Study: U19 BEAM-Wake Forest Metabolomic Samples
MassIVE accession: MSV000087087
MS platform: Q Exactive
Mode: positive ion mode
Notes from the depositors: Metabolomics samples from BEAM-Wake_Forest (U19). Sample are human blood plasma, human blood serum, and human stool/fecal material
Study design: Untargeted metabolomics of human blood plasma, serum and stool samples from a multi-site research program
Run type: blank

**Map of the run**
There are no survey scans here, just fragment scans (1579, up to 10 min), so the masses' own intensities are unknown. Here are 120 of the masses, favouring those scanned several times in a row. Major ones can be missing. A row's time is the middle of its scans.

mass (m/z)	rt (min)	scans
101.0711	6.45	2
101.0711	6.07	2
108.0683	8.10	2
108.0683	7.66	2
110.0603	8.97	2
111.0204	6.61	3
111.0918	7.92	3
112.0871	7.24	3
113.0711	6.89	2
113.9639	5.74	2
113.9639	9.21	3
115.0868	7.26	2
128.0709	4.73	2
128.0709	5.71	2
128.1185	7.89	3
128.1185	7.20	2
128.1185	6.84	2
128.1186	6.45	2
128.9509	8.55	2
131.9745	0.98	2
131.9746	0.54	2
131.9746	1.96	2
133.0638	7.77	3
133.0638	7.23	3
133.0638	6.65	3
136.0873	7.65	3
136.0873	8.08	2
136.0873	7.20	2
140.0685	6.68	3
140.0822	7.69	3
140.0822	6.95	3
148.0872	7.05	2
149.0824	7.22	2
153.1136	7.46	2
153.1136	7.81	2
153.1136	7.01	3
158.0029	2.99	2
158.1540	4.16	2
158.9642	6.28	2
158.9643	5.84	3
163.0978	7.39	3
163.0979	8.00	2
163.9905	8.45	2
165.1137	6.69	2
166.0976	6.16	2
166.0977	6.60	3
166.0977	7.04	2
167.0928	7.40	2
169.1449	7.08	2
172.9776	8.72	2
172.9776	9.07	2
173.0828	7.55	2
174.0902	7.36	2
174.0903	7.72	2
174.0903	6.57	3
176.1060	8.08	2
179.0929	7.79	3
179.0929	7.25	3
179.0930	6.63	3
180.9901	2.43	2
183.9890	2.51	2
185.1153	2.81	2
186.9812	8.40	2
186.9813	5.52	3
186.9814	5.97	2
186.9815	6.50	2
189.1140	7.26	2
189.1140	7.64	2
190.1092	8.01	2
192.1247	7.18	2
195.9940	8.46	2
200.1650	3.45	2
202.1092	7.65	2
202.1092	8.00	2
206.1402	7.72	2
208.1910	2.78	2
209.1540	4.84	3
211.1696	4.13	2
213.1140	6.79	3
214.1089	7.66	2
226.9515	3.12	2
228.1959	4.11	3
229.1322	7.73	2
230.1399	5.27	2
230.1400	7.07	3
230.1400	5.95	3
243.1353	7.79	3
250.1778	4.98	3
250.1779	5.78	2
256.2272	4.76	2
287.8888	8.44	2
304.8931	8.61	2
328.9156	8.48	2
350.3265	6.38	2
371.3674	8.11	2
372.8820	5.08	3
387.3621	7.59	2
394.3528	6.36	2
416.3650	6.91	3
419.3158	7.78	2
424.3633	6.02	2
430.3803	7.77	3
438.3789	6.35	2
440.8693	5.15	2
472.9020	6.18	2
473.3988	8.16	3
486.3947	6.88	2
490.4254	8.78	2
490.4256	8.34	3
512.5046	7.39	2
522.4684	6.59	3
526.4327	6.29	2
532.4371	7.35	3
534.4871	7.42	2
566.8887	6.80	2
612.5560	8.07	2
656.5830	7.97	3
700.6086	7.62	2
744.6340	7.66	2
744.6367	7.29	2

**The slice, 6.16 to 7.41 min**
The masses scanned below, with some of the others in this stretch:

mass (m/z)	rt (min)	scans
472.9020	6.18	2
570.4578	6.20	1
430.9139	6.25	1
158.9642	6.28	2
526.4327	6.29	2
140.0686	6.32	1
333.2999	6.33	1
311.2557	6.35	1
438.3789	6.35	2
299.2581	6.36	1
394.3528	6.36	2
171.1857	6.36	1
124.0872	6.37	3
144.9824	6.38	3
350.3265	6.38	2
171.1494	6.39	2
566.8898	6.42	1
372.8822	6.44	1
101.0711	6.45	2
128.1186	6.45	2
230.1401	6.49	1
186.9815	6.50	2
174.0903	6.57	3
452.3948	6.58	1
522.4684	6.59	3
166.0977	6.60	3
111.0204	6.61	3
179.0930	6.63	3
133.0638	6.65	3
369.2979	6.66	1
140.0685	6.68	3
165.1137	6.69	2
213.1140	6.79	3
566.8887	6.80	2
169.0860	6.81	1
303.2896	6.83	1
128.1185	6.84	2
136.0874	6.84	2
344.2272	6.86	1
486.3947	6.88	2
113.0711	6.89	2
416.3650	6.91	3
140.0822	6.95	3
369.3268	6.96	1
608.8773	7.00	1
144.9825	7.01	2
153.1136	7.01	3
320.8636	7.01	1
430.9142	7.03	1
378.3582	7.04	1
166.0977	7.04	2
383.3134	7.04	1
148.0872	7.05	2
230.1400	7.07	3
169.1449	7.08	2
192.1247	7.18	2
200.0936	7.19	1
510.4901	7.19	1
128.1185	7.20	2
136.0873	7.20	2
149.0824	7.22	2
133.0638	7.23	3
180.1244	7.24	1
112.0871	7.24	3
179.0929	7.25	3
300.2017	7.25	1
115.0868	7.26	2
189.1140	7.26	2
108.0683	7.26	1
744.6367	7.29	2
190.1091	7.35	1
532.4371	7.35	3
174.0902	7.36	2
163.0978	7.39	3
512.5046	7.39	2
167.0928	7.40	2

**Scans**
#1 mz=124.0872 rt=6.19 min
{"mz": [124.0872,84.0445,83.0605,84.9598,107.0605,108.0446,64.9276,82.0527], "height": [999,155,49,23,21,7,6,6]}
Tentative composition C6H10N3+.

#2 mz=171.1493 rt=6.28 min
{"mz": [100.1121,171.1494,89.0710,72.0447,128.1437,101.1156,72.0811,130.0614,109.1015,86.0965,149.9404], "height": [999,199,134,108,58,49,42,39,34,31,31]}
Likely formula C9H18N2O ([M+H]+, ion C9H19N2O+). (p = 0.88).
Candidates for C9H18N2O [M+H]+, with the chance of each:
0.21 2-amino-N-cyclohexylpropanamide, CC(N)C(=O)NC1CCCCC1
0.79 none of these
Peak formulas, by exact mass:
m/z 72.0447 C3H6NO+ (loss of C6H13N)
m/z 72.0811 C4H10N+ (loss of C5H9NO)
m/z 89.0710 C3H9N2O+ (loss of C6H10)
m/z 100.1121 C6H14N+ (loss of C3H5NO)
m/z 128.1437 C8H18N+ (loss of HNCO)
m/z 171.1494 C9H19N2O+ precursor

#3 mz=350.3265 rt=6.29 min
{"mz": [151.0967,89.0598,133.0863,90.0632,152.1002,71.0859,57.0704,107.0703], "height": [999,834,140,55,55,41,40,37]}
[M+NH4]+ of C19H40O4; a weak lead is 2-[2-(2-tridecoxyethoxy)ethoxy]ethanol, CCCCCCCCCCCCCOCCOCCOCCO or something close to it. (p = 0.50). Likely class: Organooxygen compounds.
Peak formulas, by exact mass:
m/z 57.0704 C4H9+
m/z 71.0859 C5H11+
m/z 151.0967 C6H15O4+ (loss of C13H29N)

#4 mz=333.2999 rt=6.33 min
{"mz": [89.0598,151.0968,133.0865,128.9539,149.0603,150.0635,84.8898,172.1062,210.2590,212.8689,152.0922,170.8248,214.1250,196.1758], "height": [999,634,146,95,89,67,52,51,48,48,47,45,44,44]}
Appears at about the same time as scan 3, and the two masses fit one molecule, C19H40O4, as [M+NH4]+ there and [M+H]+ here. [M+H]+ of C19H40O4; a weak lead is 2-[2-(2-tridecoxyethoxy)ethoxy]ethanol, CCCCCCCCCCCCCOCCOCCOCCO or something close to it. (p = 0.68). Likely class: Organooxygen compounds.
Peak formulas, by exact mass:
m/z 151.0968 C6H15O4+ (loss of C13H26)

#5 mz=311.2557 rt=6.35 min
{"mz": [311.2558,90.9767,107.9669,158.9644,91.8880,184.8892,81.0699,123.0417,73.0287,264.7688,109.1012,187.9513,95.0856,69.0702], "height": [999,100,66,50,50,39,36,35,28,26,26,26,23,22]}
Composition C17H36NaO3+; not identified further. This ion alone may not settle the call.

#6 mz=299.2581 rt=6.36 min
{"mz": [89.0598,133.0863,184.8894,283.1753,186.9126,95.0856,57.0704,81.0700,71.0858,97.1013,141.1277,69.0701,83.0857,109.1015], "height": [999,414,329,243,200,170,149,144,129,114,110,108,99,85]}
Likely formula C18H34O3 ([M+H]+, ion C18H35O3+). (p = 0.84).
Peak formulas, by exact mass:
m/z 57.0704 C4H9+
m/z 69.0701 C5H9+
m/z 71.0858 C5H11+
m/z 81.0700 C6H9+
m/z 83.0857 C6H11+
m/z 95.0856 C7H11+
m/z 97.1013 C7H13+
m/z 109.1015 C8H13+ (loss of C10H22O3)
m/z 141.1277 C9H17O+ (loss of C9H18O2)

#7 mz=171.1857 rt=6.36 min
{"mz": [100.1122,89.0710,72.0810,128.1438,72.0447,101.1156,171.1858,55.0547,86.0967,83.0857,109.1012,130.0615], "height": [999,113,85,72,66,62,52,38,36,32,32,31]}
Likely formula C10H22N2 ([M+H]+, ion C10H23N2+). (p = 0.90).
Peak formulas, by exact mass:
m/z 72.0810 C4H10N+ (loss of C6H13N)
m/z 100.1122 C6H14N+ (loss of C4H9N)
m/z 128.1438 C8H18N+ (loss of C2H5N)
m/z 171.1858 C10H23N2+ precursor

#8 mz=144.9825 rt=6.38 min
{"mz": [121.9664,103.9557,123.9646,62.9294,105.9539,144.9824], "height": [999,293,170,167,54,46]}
Reads as inorganic or metal-containing ion. (p = 0.80)

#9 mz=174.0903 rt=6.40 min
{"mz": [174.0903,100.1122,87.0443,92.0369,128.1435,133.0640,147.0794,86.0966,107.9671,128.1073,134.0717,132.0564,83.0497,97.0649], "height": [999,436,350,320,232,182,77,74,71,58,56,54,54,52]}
Losses from the precursor: HCN to 147.0794. Low-mass fragments fit 134.0717 C7H8N3+, 100.1122 C6H14N+, 97.0649 C6H9O+, 86.0966 C5H12N+, 83.0497 C5H7O+. No confident formula. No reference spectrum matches.

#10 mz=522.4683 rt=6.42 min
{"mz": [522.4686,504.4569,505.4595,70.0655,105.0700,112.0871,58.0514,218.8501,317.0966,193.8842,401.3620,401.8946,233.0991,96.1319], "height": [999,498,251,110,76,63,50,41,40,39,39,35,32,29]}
Low-mass fragments fit 112.0871 C5H10N3+, 105.0700 C8H9+, 70.0655 C4H8N+. No confident formula. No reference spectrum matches.

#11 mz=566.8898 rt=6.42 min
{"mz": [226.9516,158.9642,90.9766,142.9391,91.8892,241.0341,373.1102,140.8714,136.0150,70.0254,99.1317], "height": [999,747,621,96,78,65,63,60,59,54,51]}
Reads as salt cluster ion. (p = 0.80)

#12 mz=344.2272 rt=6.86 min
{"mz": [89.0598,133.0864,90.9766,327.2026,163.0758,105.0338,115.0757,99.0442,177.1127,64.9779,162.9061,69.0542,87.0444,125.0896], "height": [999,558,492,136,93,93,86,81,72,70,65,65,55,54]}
Tentatively heptaethylene glycol, OCCOCCOCCOCCOCCOCCOCCO (C14H30O8, [M+NH4]+). (p = 0.58). Likely class: Organooxygen compounds.
Candidates for C14H30O8 [M+NH4]+, with the chance of each:
0.58 heptaethylene glycol, OCCOCCOCCOCCOCCOCCOCCO
0.42 none of these
Peak formulas, by exact mass:
m/z 87.0444 C4H7O2+
m/z 89.0598 C4H9O2+
m/z 99.0442 C5H7O2+
m/z 105.0338 C7H5O+
m/z 115.0757 C6H11O2+
m/z 133.0864 C6H13O3+
m/z 163.0758 C10H11O2+
m/z 177.1127 C8H17O4+
m/z 327.2026 C14H31O8+ (loss of NH3)

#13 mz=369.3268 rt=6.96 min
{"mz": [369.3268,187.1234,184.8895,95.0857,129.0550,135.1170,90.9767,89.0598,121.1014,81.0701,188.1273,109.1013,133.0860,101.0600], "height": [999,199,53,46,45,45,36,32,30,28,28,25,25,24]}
Tentative composition C25H41N2+. A better scan would help confirm this. (p = 0.81).
Peak formulas, by exact mass:
m/z 81.0701 C6H9+
m/z 95.0857 C7H11+
m/z 109.1013 C8H13+
m/z 121.1014 C9H13+
m/z 135.1170 C10H15+
m/z 187.1234 C12H15N2+ (loss of C13H26)
m/z 369.3268 C25H41N2+ precursor

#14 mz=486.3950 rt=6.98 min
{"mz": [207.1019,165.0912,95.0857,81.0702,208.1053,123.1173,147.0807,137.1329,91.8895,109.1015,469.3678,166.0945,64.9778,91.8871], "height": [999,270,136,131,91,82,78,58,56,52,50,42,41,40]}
Likely formula C31H48O3 ([M+NH4]+, ion C31H52NO3+). (p = 0.93). Likely class: Prenol lipids.
Candidates for C31H48O3 [M+NH4]+, with the chance of each:
0.21 CC(=O)Oc1c(C)c(C)c2c(c1C)CCC(C)(CCCC(C)CCC=C(C)CCC=C(C)C)O2 (in silico)
0.79 none of these
Peak formulas, by exact mass:
m/z 81.0702 C6H9+
m/z 95.0857 C7H11+
m/z 109.1015 C8H13+
m/z 123.1173 C9H15+
m/z 137.1329 C10H17+
m/z 147.0807 C10H11O+
m/z 165.0912 C10H13O2+
m/z 207.1019 C12H15O3+
m/z 469.3678 C31H49O3+ (loss of NH3)

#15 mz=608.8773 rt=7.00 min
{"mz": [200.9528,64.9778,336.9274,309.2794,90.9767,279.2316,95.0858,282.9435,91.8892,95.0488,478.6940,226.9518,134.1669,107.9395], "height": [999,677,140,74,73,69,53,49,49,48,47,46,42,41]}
Reads as inorganic or metal-containing ion. (p = 0.80)

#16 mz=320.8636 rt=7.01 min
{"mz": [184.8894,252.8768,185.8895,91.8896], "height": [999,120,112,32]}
Reads as inorganic or metal-containing ion. (p = 0.80)

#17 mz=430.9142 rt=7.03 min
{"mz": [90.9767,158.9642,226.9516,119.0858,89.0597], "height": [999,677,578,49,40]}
Reads as salt cluster ion. (p = 0.84)

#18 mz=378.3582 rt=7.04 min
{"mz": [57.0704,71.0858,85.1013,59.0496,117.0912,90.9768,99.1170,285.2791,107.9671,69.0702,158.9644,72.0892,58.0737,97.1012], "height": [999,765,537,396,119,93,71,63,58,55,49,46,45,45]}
[M+NH4]+ of C21H44O4; a weak lead is 1-[1-(1-dodecoxypropan-2-yloxy)propan-2-yloxy]propan-2-ol, CCCCCCCCCCCCOCC(C)OCC(C)OCC(C)O or something close to it. (p = 0.69). Likely class: Organooxygen compounds.
Peak formulas, by exact mass:
m/z 57.0704 C4H9+
m/z 59.0496 C3H7O+
m/z 69.0702 C5H9+
m/z 71.0858 C5H11+
m/z 85.1013 C6H13+
m/z 97.1012 C7H13+
m/z 99.1170 C7H15+
m/z 117.0912 C6H13O2+
m/z 285.2791 C18H37O2+

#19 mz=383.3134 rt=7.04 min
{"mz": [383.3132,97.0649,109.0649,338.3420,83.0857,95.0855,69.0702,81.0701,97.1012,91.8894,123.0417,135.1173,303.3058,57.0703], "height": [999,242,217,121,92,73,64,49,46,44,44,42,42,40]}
Comes out with scan 18, and together they fit one molecule, C21H44O4, as [M+NH4]+ there and [M+Na]+ here. [M+Na]+ of C21H44O4; a weak lead is 1-[1-(1-dodecoxypropan-2-yloxy)propan-2-yloxy]propan-2-ol, CCCCCCCCCCCCOCC(C)OCC(C)OCC(C)O or something close to it. This ion alone may not settle the call. (p = 0.63).
Peak formulas, by exact mass:
m/z 57.0703 C4H9+
m/z 69.0702 C5H9+
m/z 81.0701 C6H9+
m/z 83.0857 C6H11+
m/z 95.0855 C7H11+
m/z 97.0649 C6H9O+
m/z 97.1012 C7H13+
m/z 109.0649 C7H9O+
m/z 135.1173 C10H15+
m/z 383.3132 C21H44NaO4+ precursor

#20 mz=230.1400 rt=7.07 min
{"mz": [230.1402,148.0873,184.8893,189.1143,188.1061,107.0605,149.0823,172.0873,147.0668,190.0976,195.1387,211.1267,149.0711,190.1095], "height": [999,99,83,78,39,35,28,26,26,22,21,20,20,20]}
Tentative composition C12H16N5+. A better scan would help confirm this. (p = 0.79).
Peak formulas, by exact mass:
m/z 107.0605 C6H7N2+ (loss of C6H9N3)
m/z 147.0668 C7H7N4+ (loss of C5H9N)
m/z 148.0873 C8H10N3+ (loss of C4H6N2)
m/z 149.0823 C7H9N4+ (loss of C5H7N)
m/z 172.0873 C10H10N3+ (loss of C2H6N2)
m/z 188.1061 C10H12N4+•
m/z 189.1143 C10H13N4+ (loss of C2H3N)
m/z 190.1095 C9H12N5+ (loss of C3H4)
m/z 230.1402 C12H16N5+ precursor

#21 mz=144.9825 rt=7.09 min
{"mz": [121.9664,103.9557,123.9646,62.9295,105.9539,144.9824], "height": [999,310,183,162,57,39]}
Reads as inorganic or metal-containing ion. (p = 0.80)

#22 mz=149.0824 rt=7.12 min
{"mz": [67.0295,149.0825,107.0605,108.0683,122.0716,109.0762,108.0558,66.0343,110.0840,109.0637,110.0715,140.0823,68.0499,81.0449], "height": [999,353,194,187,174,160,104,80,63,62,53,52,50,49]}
Likely formula C7H8N4 ([M+H]+, ion C7H9N4+). (p = 0.79).
Candidates for C7H8N4 [M+H]+, with the chance of each:
0.09 (4,6-Dimethylpyrimidin-2-yl)cyanamide, Cc1cc(C)nc(NC#N)n1
0.09 (2,6-dimethylpyrimidin-4-yl)cyanamide, Cc1cc(NC#N)nc(C)n1
0.06 5,7-dimethyl-[1,2,4]triazolo[1,5-a]pyrimidine, Cc1cc(C)n2ncnc2n1
0.76 none of these
Peak formulas, by exact mass:
m/z 66.0343 C4H4N+ (loss of C3H5N3)
m/z 67.0295 C3H3N2+ (loss of C4H6N2)
m/z 68.0499 C4H6N+ (loss of C3H3N3)
m/z 81.0449 C4H5N2+ (loss of C3H4N2)
m/z 107.0605 C6H7N2+ (loss of CH2N2)
m/z 108.0558 C5H6N3+ (loss of C2H3N)
m/z 108.0683 C6H8N2+•
m/z 109.0762 C6H9N2+ (loss of CN2)
m/z 110.0715 C5H8N3+ (loss of C2HN)
m/z 122.0716 C6H8N3+ (loss of HCN)
m/z 149.0825 C7H9N4+ precursor

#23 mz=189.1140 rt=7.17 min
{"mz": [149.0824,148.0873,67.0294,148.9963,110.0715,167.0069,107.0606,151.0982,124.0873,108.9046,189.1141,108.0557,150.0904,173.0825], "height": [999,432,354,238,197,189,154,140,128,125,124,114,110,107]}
Tentative composition C10H13N4+. A better scan would help confirm this. (p = 0.87).
Peak formulas, by exact mass:
m/z 67.0294 C3H3N2+ (loss of C7H10N2)
m/z 107.0606 C6H7N2+ (loss of C4H6N2)
m/z 108.0557 C5H6N3+ (loss of C5H7N)
m/z 110.0715 C5H8N3+ (loss of C5H5N)
m/z 124.0873 C6H10N3+ (loss of C4H3N)
m/z 148.0873 C8H10N3+ (loss of C2H3N)
m/z 149.0824 C7H9N4+ (loss of C3H4)
m/z 150.0904 C7H10N4+•
m/z 151.0982 C7H11N4+ (loss of C3H2)
m/z 173.0825 C9H9N4+ (loss of CH4)
m/z 189.1141 C10H13N4+ precursor

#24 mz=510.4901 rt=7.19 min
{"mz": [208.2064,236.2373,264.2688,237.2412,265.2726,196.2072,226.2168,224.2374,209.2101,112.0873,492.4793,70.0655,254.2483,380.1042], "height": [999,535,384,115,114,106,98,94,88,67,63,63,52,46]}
[M+H]+ of Cer 32:1;O2, C32H63NO3. (p = 0.95).
Peak formulas, by exact mass:
m/z 70.0655 C4H8N+
m/z 196.2072 C13H26N+
m/z 208.2064 C14H26N+
m/z 224.2374 C15H30N+
m/z 226.2168 C14H28NO+
m/z 236.2373 C16H30N+
m/z 254.2483 C16H32NO+
m/z 264.2688 C18H34N+
m/z 492.4793 C32H62NO2+ (loss of H2O)

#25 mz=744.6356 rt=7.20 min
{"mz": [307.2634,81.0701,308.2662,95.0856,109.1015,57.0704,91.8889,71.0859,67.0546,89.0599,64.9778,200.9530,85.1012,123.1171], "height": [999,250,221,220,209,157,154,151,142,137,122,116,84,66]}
Tentative formulas, best first: C43H86NO8+, score 0.57. If right, neutral C43H85NO8, [M+H]+. Under C43H86NO8+: assigned ions: 307.2634 C20H35O2+, 123.1171 C9H15+, 109.1015 C8H13+, 95.0856 C7H11+, 85.1012 C6H13+, 81.0701 C6H9+, 71.0859 C5H11+, 67.0546 C5H7+, 57.0704 C4H9+. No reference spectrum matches.

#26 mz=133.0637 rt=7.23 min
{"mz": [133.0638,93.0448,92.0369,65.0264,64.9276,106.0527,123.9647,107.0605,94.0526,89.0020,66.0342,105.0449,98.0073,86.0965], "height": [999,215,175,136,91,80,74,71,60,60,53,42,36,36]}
Losses from the precursor: HCN to 106.0527. Low-mass fragments fit 105.0449 C6H5N2+, 93.0448 C5H5N2+, 86.0965 C5H12N+, 66.0342 C4H4N+. No confident formula. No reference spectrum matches.

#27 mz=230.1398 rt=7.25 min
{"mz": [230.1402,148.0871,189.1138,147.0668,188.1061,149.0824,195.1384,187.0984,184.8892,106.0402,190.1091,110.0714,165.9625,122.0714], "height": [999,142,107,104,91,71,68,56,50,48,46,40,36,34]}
Tentative composition C12H16N5+. A better scan would help confirm this. (p = 0.69).
Peak formulas, by exact mass:
m/z 106.0402 C5H4N3+ (loss of C7H12N2)
m/z 110.0714 C5H8N3+ (loss of C7H8N2)
m/z 122.0714 C6H8N3+ (loss of C6H8N2)
m/z 147.0668 C7H7N4+ (loss of C5H9N)
m/z 148.0871 C8H10N3+ (loss of C4H6N2)
m/z 149.0824 C7H9N4+ (loss of C5H7N)
m/z 187.0984 C10H11N4+ (loss of C2H5N)
m/z 188.1061 C10H12N4+•
m/z 189.1138 C10H13N4+ (loss of C2H3N)
m/z 190.1091 C9H12N5+ (loss of C3H4)
m/z 230.1402 C12H16N5+ precursor

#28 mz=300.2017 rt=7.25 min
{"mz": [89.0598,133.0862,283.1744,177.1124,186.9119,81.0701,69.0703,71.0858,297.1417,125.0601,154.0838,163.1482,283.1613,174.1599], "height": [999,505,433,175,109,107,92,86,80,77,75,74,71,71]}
[M+NH4]+ of C12H26O7, probably Hexaethylene glycol, OCCOCCOCCOCCOCCOCCO. (p = 0.76). Likely class: Organooxygen compounds.
Candidates for C12H26O7 [M+NH4]+, with the chance of each:
0.76 Hexaethylene glycol, OCCOCCOCCOCCOCCOCCO
0.24 none of these
Peak formulas, by exact mass:
m/z 69.0703 C5H9+
m/z 71.0858 C5H11+
m/z 81.0701 C6H9+
m/z 89.0598 C4H9O2+ (piece *CCOCCO)
m/z 125.0601 C7H9O2+
m/z 133.0862 C6H13O3+ (piece *CCOCCOCCO)

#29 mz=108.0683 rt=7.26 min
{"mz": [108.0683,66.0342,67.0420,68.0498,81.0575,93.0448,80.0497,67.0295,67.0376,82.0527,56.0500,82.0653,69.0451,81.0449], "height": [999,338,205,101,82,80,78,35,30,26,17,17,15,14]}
Losses from the precursor: HCN to 81.0575. Low-mass fragments fit 93.0448 C5H5N2+, 80.0497 C5H6N+, 68.0498 C4H6N+, 67.0295 C3H3N2+, 66.0342 C4H4N+, 56.0500 C3H6N+. No confident formula. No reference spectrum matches.

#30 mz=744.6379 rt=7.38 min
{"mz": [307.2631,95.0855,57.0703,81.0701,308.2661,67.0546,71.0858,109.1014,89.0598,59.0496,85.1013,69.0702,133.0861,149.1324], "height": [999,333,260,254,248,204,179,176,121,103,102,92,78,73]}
Low-mass fragments fit 149.1324 C11H17+, 133.0861 C6H13O3+, 109.1014 C8H13+, 95.0855 C7H11+, 89.0598 C4H9O2+, 85.1013 C6H13+, 81.0701 C6H9+, 71.0858 C5H11+, 69.0702 C5H9+, 67.0546 C5H7+, 59.0496 C3H7O+, 57.0703 C4H9+. No confident formula. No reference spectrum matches.

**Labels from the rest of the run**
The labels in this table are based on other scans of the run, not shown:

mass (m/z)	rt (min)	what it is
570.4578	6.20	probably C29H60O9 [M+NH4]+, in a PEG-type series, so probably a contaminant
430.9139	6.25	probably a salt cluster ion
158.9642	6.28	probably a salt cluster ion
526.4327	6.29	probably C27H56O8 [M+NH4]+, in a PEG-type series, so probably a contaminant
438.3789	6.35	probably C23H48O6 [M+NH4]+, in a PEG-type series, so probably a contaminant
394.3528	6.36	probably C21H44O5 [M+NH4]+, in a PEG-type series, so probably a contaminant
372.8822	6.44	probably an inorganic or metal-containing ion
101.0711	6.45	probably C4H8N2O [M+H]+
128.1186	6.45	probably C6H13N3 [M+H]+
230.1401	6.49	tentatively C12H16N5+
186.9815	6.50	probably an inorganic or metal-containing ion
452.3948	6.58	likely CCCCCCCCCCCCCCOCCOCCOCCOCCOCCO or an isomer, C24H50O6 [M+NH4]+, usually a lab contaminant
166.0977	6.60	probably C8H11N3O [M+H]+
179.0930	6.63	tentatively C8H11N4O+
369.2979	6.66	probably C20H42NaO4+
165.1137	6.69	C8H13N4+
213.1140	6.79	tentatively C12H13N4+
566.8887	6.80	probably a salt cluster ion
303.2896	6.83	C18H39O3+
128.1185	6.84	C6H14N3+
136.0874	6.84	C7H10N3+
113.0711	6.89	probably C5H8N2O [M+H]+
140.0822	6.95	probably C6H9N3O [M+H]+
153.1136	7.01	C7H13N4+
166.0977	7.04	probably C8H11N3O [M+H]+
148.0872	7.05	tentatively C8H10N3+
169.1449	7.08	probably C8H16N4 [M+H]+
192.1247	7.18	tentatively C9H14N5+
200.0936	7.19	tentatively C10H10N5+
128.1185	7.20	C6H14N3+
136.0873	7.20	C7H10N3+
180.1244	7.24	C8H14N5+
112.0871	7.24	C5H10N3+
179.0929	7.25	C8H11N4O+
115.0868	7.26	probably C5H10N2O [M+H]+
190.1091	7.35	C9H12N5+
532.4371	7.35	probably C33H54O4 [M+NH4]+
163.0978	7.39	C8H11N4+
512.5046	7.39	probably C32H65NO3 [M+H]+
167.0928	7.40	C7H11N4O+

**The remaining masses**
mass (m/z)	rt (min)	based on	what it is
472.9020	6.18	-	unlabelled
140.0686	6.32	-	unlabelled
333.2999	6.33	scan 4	tentatively 2-[2-(2-tridecoxyethoxy)ethoxy]ethanol or an isomer, C19H40O4 [M+H]+, usually a lab contaminant
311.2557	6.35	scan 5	probably C17H36NaO3+
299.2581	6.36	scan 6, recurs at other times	probably C18H34O3 [M+H]+ (perhaps background, or a peak's tail)
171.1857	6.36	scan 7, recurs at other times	probably C10H22N2 [M+H]+ (perhaps background, or a peak's tail)
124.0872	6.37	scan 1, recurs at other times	tentatively C6H10N3+ (perhaps background, or a peak's tail)
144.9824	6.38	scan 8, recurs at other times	probably an inorganic or metal-containing ion (perhaps background, or a peak's tail)
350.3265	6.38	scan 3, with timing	probably [M+NH4]+ of the molecule that gives 333.2999 (tentatively 2-[2-(2-tridecoxyethoxy)ethoxy]ethanol or an isomer), usually a lab contaminant
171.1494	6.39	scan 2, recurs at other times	probably C9H18N2O [M+H]+ (perhaps background, or a peak's tail)
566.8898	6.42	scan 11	probably a salt cluster ion
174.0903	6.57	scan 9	unlabelled
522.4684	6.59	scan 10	unlabelled
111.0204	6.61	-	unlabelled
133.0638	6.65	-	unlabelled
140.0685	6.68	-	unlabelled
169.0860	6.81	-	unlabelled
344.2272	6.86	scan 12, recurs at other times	tentatively heptaethylene glycol, C14H30O8 [M+NH4]+, usually a lab contaminant (perhaps background, or a peak's tail)
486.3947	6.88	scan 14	probably C31H48O3 [M+NH4]+
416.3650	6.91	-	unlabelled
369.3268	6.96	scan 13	tentatively C25H41N2+
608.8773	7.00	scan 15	probably an inorganic or metal-containing ion
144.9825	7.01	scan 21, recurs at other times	probably an inorganic or metal-containing ion (perhaps background, or a peak's tail)
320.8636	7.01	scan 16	probably an inorganic or metal-containing ion
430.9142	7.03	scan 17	probably a salt cluster ion
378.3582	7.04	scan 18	tentatively 1-[1-(1-dodecoxypropan-2-yloxy)propan-2-yloxy]propan-2-ol or an isomer, C21H44O4 [M+NH4]+, usually a lab contaminant
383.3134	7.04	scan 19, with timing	probably [M+Na]+ of the molecule that gives 378.3582 (C21H44O4), usually a lab contaminant
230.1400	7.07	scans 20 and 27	tentatively C12H16N5+
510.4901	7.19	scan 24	Cer 32:1;O2, C32H63NO3 [M+H]+
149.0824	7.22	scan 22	probably C7H8N4 [M+H]+
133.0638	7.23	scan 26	unlabelled
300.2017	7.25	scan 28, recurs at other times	likely Hexaethylene glycol, C12H26O7 [M+NH4]+, usually a lab contaminant (perhaps background, or a peak's tail)
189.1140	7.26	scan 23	tentatively C10H13N4+
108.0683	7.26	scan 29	unlabelled
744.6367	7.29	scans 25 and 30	unlabelled
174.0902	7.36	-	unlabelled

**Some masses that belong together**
- At 6.33 min, 2 masses probably come from one molecule, tentatively 2-[2-(2-tridecoxyethoxy)ethoxy]ethanol or an isomer (C19H40O4), usually a lab contaminant: 333.2999 [M+H]+ and 350.3265 [M+NH4]+.
- At 7.04 min, 2 masses probably come from one molecule, tentatively 1-[1-(1-dodecoxypropan-2-yloxy)propan-2-yloxy]propan-2-ol or an isomer (C21H44O4), usually a lab contaminant: 378.3582 [M+NH4]+ and 383.3134 [M+Na]+.